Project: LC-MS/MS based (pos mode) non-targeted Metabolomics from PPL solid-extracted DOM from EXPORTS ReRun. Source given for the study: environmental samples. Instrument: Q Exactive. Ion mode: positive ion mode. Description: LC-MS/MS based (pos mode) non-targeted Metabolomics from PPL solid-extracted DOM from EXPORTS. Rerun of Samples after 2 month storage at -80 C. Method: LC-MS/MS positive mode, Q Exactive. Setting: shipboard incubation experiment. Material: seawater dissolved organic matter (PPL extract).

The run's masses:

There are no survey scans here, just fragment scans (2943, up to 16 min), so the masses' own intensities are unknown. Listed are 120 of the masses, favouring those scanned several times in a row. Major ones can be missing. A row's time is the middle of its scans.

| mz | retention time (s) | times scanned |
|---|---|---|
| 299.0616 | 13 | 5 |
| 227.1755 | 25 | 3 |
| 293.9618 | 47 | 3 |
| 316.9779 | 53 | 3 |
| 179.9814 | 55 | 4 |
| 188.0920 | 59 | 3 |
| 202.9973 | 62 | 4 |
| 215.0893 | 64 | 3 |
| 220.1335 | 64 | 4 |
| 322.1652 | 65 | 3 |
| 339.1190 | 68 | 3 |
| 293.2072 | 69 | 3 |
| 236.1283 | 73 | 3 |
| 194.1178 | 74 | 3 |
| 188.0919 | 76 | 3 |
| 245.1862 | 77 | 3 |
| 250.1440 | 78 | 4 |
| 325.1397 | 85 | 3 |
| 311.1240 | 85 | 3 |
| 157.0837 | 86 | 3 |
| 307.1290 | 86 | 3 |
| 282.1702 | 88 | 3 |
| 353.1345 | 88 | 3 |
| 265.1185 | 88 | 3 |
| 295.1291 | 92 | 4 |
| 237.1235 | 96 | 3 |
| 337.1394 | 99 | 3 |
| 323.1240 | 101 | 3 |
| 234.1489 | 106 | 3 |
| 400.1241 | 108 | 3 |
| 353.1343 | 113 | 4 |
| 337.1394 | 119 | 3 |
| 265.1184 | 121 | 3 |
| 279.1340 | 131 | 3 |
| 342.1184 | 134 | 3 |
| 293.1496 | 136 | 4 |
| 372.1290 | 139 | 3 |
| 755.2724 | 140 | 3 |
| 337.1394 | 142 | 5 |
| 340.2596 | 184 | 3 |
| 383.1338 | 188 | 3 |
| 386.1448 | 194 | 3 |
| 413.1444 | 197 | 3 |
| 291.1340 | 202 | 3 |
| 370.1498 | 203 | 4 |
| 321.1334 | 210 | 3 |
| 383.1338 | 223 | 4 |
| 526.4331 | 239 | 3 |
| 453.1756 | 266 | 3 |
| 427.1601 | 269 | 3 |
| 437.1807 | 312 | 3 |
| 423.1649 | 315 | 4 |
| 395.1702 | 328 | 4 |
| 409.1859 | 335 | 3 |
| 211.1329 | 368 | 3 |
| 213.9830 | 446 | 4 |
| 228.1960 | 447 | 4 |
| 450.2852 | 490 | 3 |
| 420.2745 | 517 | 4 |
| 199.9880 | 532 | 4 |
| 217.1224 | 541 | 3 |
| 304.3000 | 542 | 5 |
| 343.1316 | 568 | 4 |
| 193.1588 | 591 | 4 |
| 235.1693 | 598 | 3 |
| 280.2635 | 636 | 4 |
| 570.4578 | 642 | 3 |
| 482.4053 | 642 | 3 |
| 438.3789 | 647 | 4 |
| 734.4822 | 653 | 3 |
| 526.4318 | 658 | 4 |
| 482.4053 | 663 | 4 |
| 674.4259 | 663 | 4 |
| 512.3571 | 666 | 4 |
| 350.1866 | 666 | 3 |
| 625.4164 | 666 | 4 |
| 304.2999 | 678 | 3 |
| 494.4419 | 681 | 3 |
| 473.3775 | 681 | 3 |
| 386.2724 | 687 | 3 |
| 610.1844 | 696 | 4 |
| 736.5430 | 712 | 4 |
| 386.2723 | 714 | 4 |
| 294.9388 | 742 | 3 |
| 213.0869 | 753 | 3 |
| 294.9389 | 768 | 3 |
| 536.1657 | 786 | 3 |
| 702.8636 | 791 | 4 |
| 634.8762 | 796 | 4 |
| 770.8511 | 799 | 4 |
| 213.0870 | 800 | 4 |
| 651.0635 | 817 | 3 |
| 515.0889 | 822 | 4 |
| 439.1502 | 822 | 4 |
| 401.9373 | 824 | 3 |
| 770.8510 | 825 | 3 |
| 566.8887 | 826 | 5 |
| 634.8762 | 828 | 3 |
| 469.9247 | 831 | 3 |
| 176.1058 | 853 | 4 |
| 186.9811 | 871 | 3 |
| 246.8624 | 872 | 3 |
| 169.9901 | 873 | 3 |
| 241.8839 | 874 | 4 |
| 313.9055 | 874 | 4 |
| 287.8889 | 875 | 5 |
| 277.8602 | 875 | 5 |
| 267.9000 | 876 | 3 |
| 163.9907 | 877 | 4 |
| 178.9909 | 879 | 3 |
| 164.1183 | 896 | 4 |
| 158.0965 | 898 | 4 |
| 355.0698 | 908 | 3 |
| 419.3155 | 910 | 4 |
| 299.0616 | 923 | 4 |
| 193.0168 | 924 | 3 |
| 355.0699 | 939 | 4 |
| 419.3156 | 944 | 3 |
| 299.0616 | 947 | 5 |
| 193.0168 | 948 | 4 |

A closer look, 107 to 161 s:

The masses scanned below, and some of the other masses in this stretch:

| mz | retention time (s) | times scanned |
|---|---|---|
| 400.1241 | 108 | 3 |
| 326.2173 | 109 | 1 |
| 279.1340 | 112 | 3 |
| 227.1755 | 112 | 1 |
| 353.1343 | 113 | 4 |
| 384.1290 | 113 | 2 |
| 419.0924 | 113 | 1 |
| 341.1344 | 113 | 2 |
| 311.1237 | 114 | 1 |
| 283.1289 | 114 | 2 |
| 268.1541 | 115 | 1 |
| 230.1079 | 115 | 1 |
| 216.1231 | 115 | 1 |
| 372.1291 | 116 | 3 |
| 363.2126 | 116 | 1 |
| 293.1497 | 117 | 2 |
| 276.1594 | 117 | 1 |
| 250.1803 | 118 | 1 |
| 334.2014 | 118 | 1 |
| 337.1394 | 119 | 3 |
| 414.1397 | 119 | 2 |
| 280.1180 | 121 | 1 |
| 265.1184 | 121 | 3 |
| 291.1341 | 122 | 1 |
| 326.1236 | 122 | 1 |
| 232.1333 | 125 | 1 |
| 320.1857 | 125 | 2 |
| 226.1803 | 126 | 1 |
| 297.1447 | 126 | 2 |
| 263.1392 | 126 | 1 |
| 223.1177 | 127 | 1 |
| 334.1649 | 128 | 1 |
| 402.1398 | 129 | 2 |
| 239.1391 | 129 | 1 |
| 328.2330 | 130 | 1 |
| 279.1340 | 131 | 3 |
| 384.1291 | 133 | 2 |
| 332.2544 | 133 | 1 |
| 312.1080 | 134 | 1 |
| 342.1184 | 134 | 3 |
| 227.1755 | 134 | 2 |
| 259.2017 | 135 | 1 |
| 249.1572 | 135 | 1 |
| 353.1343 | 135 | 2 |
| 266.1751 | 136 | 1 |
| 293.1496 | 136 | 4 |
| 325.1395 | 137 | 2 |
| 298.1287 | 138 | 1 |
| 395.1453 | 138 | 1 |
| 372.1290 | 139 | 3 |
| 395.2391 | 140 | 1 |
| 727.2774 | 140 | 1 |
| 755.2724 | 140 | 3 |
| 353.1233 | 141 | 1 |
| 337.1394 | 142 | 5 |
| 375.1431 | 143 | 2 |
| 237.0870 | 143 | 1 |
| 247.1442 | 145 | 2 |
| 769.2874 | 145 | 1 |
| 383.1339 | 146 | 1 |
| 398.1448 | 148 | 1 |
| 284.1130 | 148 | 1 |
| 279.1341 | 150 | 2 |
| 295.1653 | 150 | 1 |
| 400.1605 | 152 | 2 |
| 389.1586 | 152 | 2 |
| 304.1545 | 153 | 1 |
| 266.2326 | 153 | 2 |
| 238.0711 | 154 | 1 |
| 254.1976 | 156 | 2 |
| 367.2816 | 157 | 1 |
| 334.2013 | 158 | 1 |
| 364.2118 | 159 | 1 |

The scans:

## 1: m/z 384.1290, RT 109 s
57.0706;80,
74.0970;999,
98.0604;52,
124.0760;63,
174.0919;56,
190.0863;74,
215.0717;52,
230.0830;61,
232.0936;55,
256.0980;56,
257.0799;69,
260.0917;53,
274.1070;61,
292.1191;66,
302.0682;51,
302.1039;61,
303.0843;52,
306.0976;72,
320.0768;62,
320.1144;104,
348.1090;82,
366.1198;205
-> The ion is C17H22NO9+.

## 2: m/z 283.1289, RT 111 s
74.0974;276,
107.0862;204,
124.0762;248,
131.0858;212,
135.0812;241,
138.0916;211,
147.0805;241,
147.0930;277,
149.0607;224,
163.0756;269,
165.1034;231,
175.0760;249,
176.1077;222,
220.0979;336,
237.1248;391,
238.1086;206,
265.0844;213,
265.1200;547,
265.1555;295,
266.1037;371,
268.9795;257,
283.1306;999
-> The ion is C13H19N2O5+.

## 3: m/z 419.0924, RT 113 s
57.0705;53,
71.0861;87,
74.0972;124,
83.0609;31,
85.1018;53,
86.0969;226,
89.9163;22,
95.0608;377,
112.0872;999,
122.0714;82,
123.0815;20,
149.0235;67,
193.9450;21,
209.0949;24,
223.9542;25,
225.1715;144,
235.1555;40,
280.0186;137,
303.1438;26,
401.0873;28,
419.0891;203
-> By mass alone: 122.0714 C6H8N3+, 112.0872 C5H10N3+, 95.0608 C5H7N2+, 86.0969 C5H12N+, 71.0861 C5H11+.

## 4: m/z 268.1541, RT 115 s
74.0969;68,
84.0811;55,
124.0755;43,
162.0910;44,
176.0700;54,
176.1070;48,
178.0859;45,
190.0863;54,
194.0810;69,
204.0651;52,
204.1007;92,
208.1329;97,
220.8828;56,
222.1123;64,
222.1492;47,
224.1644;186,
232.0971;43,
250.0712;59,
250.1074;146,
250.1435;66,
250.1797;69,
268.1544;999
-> The ion is C14H22NO4+.

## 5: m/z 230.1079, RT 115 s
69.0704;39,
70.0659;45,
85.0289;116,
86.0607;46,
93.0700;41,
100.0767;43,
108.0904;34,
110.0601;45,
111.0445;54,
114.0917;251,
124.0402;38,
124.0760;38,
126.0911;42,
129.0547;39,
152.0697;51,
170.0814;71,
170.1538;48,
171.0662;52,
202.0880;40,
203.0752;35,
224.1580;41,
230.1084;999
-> By mass alone: 86.0607 C4H8NO+, 69.0704 C5H9+.

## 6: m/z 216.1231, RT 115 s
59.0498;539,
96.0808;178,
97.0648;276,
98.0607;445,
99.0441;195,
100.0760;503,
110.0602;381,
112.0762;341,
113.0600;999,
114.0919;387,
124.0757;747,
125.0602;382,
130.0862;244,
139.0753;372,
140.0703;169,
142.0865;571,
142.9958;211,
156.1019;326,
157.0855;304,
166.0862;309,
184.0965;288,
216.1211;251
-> The ion is C10H18NO4+.

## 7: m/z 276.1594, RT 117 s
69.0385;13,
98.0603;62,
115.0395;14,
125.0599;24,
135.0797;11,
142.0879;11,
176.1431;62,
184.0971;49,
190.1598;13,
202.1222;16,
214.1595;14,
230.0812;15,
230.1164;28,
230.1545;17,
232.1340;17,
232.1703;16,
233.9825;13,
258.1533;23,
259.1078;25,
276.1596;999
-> The ion is C16H22NO3+.
Structure candidates for C16H21NO3 [M+H]+, most likely first: 7% Annotine, CC12CC34C5CCCN3CC=CC4(O)C1CC5OC2=O | 5% O=C1CC2=C(CCCN3CCC4=CCC(O)CC423)CO1 | 88% other

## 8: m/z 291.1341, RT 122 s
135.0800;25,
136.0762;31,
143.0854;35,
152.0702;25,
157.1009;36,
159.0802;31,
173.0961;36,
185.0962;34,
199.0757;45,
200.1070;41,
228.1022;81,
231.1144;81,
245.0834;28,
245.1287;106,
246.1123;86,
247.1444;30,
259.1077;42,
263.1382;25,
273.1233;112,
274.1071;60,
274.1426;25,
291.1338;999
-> The ion is C15H19N2O4+.

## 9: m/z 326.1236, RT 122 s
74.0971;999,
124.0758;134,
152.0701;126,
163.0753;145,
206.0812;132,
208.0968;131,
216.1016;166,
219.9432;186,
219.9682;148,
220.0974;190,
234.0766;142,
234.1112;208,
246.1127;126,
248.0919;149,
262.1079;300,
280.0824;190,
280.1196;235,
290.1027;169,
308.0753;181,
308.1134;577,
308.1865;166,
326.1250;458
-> Likely formula C15H19NO7 ([M+H]+, ion C15H20NO7+).

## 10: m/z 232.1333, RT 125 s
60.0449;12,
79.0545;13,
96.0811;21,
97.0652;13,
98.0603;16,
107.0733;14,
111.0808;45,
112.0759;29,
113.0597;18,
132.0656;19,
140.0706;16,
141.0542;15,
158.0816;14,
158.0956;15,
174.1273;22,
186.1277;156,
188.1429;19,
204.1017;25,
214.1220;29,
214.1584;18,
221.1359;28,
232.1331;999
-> The ion is C14H18NO2+.

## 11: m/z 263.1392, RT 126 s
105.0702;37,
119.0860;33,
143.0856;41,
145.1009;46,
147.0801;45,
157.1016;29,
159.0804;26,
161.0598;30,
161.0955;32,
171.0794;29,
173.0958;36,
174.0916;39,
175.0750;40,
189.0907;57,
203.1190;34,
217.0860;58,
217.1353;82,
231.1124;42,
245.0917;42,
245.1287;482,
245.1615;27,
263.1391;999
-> The ion is C14H19N2O3+. May be an in-source fragment.

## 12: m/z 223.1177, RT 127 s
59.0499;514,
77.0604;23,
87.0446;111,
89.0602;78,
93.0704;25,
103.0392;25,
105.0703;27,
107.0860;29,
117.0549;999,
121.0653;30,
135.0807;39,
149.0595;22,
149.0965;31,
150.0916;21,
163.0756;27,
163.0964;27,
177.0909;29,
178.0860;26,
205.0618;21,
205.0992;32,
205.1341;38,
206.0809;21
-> Likely formula C9H18O6 ([M+H]+, ion C9H19O6+).
Structure candidates for C9H18O6 [M+H]+, most likely first: 22% methyl 2-[2-[2-(2-hydroxyethoxy)ethoxy]ethoxy]acetate, COC(=O)COCCOCCOCCO | 12% 2-[2-(2-hydroxyethoxy)ethoxy]ethyl 2-methoxyacetate, COCC(=O)OCCOCCOCCO | 66% other

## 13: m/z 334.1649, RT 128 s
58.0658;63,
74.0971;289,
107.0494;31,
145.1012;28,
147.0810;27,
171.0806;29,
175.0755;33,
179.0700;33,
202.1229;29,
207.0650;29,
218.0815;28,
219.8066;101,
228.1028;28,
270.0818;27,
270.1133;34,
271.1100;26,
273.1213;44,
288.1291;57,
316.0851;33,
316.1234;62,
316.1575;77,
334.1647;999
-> Mass differences fit C5H8O4 to 202.1229. Likely formula C18H23NO5 ([M+H]+, ion C18H24NO5+).

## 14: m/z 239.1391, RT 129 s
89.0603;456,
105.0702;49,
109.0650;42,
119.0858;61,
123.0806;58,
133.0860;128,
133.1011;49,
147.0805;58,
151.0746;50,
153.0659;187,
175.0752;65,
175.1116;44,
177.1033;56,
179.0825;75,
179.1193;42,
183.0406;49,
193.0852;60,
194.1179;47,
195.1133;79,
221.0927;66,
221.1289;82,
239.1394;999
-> The ion is C12H19N2O3+.

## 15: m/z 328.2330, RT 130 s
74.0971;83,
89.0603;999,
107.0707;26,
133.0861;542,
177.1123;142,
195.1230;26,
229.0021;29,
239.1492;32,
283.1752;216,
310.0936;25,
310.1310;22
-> Likely formula C14H30O7 ([M+NH4]+, ion C14H34NO7+). Class: Organooxygen compounds.
Structure candidates for C14H30O7 [M+NH4]+, most likely first: 48% CCOCCOCCOCCOCCOCCOCCO | 3% CCC(O)COCCOCCOCCOCCOCCO | 49% other

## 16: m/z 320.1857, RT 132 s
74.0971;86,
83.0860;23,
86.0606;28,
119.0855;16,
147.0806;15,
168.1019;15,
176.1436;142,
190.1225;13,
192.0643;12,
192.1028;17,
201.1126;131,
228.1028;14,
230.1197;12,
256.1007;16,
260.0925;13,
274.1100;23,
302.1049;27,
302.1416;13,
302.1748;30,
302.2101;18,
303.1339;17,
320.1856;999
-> The ion is C18H26NO4+.

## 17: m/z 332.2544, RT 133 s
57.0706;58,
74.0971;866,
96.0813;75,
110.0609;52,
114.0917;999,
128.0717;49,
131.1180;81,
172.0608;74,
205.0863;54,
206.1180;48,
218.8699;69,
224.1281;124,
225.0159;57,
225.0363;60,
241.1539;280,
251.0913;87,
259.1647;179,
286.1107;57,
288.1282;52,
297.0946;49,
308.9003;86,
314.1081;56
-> Tentative composition C16H34N3O4+.

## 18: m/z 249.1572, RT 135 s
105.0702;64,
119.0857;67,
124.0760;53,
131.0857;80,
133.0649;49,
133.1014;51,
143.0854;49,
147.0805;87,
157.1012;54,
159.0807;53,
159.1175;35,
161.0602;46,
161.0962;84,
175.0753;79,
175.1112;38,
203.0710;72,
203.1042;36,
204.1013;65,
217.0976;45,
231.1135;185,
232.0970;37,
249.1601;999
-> By mass alone: 124.0760 C7H10NO+.

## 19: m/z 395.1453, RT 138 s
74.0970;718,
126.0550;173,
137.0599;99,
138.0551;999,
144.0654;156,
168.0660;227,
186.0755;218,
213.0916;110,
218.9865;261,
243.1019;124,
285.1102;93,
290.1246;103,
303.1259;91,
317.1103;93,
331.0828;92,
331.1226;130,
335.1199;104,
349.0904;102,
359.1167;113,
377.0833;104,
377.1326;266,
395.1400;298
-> Tentative composition C18H23N2O8+.
Structure candidates for C18H22N2O8 [M+H]+, most likely first: 14% COC(=O)C1(OC2OC(CO)C(O)C(O)C2NC(C)=O)C=Nc2ccccc21 | 9% CC(=O)NC1C(OCCN2C(=O)c3ccccc3C2=O)OC(CO)C(O)C1O | 77% other

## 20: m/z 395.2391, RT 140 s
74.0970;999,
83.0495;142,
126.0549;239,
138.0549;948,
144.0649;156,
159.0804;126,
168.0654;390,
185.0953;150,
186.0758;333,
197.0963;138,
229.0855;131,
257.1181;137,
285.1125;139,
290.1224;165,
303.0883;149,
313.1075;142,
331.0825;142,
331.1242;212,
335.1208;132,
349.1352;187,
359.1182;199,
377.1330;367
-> By mass alone: 83.0495 C5H7O+, 74.0970 C4H12N+.

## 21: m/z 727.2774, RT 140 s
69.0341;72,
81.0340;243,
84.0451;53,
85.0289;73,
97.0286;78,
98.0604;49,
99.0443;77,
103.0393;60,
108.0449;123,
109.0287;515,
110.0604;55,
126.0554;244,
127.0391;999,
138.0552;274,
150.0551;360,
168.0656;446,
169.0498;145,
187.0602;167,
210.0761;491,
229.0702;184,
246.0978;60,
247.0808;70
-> By mass alone: 168.0656 C8H10NO3+, 150.0551 C8H8NO2+, 138.0552 C7H8NO2+, 127.0391 C6H7O3+, 109.0287 C6H5O2+.

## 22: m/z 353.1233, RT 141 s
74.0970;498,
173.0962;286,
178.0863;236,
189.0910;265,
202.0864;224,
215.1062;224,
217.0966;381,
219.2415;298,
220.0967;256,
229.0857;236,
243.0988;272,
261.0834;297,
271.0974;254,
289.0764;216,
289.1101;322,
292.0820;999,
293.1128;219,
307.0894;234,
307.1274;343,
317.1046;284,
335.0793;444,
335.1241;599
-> By mass alone: 173.0962 C12H13O+, 74.0970 C4H12N+.

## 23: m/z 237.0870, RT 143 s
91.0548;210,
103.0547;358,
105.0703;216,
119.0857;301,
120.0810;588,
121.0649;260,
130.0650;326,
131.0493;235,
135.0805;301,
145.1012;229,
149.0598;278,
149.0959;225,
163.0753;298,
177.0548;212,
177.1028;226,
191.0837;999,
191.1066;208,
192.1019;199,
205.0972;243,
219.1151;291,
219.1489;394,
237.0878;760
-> Likely formula C11H12N2O4 ([M+H]+, ion C11H13N2O4+).
Structure candidates for C11H12N2O4 [M+H]+, most likely first: 6% N=C(NC(Cc1ccccc1)C(=O)O)C(=O)O (in silico) | 5% NC(=O)C(=O)NC(Cc1ccccc1)C(=O)O (in silico) | 89% other

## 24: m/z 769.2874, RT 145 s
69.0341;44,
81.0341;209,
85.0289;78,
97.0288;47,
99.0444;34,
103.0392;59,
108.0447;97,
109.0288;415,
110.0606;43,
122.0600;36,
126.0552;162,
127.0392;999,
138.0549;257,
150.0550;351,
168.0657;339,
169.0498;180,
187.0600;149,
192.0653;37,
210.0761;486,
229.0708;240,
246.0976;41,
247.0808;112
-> By mass alone: 168.0657 C8H10NO3+, 138.0549 C7H8NO2+, 127.0392 C6H7O3+, 109.0288 C6H5O2+, 81.0341 C5H5O+.

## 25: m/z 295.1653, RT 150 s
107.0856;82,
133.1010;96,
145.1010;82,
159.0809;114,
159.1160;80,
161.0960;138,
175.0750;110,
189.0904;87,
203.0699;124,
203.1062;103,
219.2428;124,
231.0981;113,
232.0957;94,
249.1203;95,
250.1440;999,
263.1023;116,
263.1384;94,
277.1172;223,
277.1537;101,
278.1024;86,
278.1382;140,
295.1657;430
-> Mass differences fit CH3NO to 250.1440. By mass alone: 107.0856 C8H11+. Formula candidates: C15H23N2O4+ 0.68. If right, neutral C15H22N2O4, [M+H]+.

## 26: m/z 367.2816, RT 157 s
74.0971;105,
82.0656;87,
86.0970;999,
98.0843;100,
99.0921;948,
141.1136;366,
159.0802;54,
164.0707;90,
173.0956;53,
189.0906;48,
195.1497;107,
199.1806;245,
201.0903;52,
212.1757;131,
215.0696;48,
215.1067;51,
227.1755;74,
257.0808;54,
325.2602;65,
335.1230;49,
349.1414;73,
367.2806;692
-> By mass alone: 141.1136 C6H13N4+, 99.0921 C5H11N2+, 86.0970 C5H12N+, 82.0656 C5H8N+, 74.0971 C4H12N+. Formula candidates: C18H35N6O2+ 0.15.

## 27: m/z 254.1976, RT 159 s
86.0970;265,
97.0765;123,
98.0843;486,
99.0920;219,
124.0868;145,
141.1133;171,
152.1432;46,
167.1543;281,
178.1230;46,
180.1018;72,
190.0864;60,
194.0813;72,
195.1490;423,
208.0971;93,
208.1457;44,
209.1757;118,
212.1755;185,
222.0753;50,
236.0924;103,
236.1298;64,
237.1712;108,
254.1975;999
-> Mass differences fit NH3 to 237.1712, CH3NO to 209.1757. Tentative composition C12H24N5O+.

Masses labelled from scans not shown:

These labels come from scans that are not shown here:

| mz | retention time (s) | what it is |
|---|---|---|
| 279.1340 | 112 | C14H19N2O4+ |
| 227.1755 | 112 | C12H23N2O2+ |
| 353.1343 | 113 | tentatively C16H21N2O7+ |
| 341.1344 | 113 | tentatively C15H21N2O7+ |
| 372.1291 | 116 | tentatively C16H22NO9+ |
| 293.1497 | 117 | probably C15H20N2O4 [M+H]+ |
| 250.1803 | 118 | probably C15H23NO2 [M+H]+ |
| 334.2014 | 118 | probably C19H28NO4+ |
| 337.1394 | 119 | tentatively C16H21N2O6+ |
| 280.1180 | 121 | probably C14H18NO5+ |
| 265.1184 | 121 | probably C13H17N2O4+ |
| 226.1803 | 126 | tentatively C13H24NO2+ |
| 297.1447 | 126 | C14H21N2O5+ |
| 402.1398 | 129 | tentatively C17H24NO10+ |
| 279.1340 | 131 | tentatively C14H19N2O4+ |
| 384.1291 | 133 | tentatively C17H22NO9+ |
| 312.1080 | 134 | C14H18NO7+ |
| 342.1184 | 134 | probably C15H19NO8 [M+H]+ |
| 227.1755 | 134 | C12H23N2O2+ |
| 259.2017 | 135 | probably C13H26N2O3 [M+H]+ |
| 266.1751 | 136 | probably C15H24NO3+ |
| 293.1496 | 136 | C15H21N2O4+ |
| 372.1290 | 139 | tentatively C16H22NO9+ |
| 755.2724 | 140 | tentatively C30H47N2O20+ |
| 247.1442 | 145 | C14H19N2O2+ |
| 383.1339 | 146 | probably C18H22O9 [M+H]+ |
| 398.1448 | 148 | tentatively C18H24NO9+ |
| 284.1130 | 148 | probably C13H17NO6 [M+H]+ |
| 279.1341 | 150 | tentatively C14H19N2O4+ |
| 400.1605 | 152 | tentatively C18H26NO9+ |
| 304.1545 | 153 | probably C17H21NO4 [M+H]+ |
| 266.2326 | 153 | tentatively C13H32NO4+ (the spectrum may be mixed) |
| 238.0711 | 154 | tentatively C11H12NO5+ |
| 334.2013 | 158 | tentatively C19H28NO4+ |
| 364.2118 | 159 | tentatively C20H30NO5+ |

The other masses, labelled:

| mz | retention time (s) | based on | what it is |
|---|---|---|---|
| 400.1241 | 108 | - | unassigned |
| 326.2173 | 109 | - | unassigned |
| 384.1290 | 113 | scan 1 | C17H22NO9+ |
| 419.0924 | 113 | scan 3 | unassigned |
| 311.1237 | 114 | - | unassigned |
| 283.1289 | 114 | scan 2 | C13H19N2O5+ |
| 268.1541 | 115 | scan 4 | C14H22NO4+ |
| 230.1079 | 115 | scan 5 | unassigned |
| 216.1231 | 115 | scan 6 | C10H18NO4+ |
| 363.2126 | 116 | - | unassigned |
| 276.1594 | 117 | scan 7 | C16H22NO3+ |
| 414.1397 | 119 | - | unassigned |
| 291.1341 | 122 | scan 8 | C15H19N2O4+ |
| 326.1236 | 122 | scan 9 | probably C15H19NO7 [M+H]+ |
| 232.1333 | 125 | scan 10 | C14H18NO2+ |
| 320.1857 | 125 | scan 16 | C18H26NO4+ |
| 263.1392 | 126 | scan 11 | C14H19N2O3+ |
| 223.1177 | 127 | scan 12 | probably C9H18O6 [M+H]+ |
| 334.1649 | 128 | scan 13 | probably C18H23NO5 [M+H]+ |
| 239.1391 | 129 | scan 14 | C12H19N2O3+ |
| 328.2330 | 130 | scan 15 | probably C14H30O7 [M+NH4]+, in a PEG-type series, so probably a contaminant |
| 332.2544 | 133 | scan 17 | tentatively C16H34N3O4+ |
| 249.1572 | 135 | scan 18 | unassigned |
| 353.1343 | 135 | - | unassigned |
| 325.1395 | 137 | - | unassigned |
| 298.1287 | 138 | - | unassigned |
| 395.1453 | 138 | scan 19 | tentatively C18H23N2O8+ |
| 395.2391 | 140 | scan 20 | unassigned |
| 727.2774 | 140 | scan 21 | unassigned |
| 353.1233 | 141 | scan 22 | unassigned |
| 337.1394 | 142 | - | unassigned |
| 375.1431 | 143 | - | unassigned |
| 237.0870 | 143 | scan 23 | probably C11H12N2O4 [M+H]+ |
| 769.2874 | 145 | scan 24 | unassigned |
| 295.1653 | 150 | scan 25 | unassigned |
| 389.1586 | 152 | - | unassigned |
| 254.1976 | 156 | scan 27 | tentatively C12H24N5O+ |
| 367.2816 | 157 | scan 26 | unassigned |